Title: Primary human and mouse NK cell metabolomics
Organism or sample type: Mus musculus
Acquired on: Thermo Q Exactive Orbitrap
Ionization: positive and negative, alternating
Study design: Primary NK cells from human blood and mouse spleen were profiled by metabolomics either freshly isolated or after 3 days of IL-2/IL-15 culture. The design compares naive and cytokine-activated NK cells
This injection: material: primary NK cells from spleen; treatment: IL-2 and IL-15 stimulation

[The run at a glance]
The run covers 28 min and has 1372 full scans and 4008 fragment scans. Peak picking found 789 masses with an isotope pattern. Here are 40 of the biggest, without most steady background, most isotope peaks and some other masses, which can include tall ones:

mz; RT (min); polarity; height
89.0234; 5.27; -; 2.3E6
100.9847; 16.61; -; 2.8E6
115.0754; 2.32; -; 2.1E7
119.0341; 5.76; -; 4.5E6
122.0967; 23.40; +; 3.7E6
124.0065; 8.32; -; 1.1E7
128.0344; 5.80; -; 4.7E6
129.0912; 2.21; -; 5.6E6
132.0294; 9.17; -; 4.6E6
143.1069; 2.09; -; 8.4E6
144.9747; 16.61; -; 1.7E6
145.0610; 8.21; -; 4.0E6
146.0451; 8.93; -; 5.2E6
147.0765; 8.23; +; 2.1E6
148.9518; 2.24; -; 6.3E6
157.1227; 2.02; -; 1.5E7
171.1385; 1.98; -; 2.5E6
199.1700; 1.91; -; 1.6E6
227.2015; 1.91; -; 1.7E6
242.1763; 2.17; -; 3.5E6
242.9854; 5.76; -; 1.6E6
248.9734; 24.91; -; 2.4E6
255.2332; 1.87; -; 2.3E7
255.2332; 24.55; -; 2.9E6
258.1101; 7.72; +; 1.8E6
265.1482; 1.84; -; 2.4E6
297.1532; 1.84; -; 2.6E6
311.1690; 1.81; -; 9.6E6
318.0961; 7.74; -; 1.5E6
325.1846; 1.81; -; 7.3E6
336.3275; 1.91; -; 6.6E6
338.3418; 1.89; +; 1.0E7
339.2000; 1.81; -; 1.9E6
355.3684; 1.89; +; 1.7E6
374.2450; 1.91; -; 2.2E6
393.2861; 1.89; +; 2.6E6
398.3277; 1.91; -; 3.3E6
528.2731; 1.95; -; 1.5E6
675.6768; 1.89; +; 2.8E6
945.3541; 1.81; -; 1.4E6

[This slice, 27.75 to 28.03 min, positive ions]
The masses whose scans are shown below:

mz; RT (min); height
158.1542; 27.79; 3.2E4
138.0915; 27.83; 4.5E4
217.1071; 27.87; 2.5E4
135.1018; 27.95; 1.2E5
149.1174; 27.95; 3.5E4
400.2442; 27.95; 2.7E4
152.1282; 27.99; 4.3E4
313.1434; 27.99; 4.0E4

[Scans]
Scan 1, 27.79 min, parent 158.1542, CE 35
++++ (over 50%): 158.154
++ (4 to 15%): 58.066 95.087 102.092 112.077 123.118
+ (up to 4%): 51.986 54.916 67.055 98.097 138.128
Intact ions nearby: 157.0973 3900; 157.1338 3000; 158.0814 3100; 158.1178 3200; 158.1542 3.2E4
Best ion formula, uncertain: C9H20NO+.
Annotated peaks:
- m/z 58.066 C3H8N+
- m/z 67.055 C5H7+
- m/z 95.087 C7H11+
- m/z 98.097 C6H12N+
- m/z 102.092 C5H12NO+
- m/z 123.118 C9H15+
- m/z 158.154 C9H20NO+ (precursor)
Ranked candidates for C9H19NO [M+H]+:
- 2,2,6,6-Tetramethyl-4-piperidinol, CC1(C)CC(O)CC(C)(C)N1, p=0.32
- none of these, p=0.68

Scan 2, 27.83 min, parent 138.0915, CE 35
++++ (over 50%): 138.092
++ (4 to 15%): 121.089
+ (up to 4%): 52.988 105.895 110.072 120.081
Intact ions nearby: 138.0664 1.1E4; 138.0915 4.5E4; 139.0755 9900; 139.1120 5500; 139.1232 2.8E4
C8H12NO+; most likely C8H11NO as [M+H]+. No structure assigned.
Annotated peaks:
- m/z 120.081 C8H10N+
- m/z 138.092 C8H12NO+ (precursor)
Ranked candidates for C8H11NO [M+H]+:
- N-(2-ethenylcyclohex-2-en-1-ylidene)hydroxylamine, C=CC1=CCCCC1=NO, p=0.08
- N-(2,6-dimethylphenyl)hydroxylamine, Cc1cccc(C)c1NO, p=0.04
- N-methyl-N-(2-methylphenyl)hydroxylamine, Cc1ccccc1N(C)O, p=0.03
- none of these, p=0.85

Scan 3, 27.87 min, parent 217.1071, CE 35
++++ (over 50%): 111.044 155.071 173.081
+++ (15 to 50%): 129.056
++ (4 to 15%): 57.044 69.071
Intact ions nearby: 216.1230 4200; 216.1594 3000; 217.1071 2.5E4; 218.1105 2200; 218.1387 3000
[M+H]+ of C10H16O5; a weak lead is Lactone G (AA-DEG), O=C1CCCCC(=O)OCCOCCO1 or something close to it.
Annotated peaks:
- m/z 69.071 C5H9+
- m/z 111.044 C6H7O2+
- m/z 129.056 C6H9O3+
- m/z 155.071 C8H11O3+
- m/z 173.081 C8H13O4+
Ranked candidates:
- Lactone G (AA-DEG), O=C1CCCCC(=O)OCCOCCO1 as [M+H]+, p=0.33
- bis(2-hydroxyethyl) hexanedioate, O=C(CCCCC(=O)OCCO)OCCO as [M+H-H2O]+, p=0.07
- 6-[2-(2-hydroxyethoxy)ethoxy]-6-oxohexanoic acid, O=C(O)CCCCC(=O)OCCOCCO as [M+H-H2O]+, p=0.06
- none of these, p=0.54

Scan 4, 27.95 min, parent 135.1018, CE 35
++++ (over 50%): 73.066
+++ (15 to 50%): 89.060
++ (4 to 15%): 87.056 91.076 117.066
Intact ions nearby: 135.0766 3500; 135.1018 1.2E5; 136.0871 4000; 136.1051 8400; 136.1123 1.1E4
Tentatively 2-(2-Ethoxyethoxy)ethanol, CCOCCOCCO (C6H14O3, [M+H]+). Likely class: Organooxygen compounds.
Annotated peaks:
- m/z 73.066 C4H9O+
- m/z 89.060 C4H9O2+
- m/z 91.076 C4H11O2+
Ranked candidates for C6H14O3 [M+H]+:
- 2-(2-Ethoxyethoxy)ethanol, CCOCCOCCO, p=0.60
- none of these, p=0.40

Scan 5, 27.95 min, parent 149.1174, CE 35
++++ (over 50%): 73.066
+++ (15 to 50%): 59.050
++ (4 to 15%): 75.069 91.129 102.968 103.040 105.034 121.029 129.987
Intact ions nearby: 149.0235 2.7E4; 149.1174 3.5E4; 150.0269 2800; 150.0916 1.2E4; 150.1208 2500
Best ion formula, uncertain: C7H17O3+. The call may need more than this one scan.
Annotated peaks:
- m/z 59.050 C3H7O+
- m/z 73.066 C4H9O+
Ranked candidates for C7H16O3 [M+H]+:
- 1-(1-methoxypropan-2-yloxy)propan-2-ol, COCC(C)OCC(C)O, p=0.15
- none of these, p=0.85

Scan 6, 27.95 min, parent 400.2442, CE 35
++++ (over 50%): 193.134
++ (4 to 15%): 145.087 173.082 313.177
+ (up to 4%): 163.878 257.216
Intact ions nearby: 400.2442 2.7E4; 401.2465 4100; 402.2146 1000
Tentative formulas, best first: C19H34N3O6+ 0.22.

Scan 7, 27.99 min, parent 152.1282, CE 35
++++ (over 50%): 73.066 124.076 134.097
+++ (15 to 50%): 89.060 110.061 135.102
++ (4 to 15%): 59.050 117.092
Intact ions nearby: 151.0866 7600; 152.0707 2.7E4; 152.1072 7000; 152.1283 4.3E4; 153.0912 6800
[M+NH4]+ of C6H14O3; a weak lead is 2-(2-Ethoxyethoxy)ethanol, CCOCCOCCO or something close to it.

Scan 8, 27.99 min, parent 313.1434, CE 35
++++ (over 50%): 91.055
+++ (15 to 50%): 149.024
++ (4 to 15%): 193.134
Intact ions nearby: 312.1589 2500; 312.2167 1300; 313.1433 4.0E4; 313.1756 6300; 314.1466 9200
Likely Benzyl butyl phthalate, CCCCOC(=O)c1ccccc1C(=O)OCc1ccccc1 or a close isomer (C19H20O4, [M+H]+). Likely class: Benzene and substituted derivatives.
Annotated peaks:
- m/z 91.055 C7H7+
- m/z 149.024 C8H5O3+

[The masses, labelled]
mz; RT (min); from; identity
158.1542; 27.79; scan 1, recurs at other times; tentatively C9H20NO+ (perhaps background, or a peak's tail)
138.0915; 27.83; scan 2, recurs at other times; probably C8H11NO [M+H]+ (perhaps background, or a peak's tail)
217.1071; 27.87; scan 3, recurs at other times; tentatively Lactone G (AA-DEG) or an isomer, C10H16O5 [M+H]+, usually a lab contaminant (perhaps background, or a peak's tail)
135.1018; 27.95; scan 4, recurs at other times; tentatively 2-(2-Ethoxyethoxy)ethanol, C6H14O3 [M+H]+, usually a lab contaminant (perhaps background, or a peak's tail)
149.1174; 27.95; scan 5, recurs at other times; tentatively C7H17O3+ (perhaps background, or a peak's tail)
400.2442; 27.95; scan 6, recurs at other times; unknown (perhaps background, or a peak's tail)
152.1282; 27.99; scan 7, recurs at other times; tentatively 2-(2-Ethoxyethoxy)ethanol or an isomer, C6H14O3 [M+NH4]+, usually a lab contaminant (perhaps background, or a peak's tail)
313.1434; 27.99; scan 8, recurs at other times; likely Benzyl butyl phthalate or an isomer, C19H20O4 [M+H]+, usually a lab contaminant (perhaps background, or a peak's tail)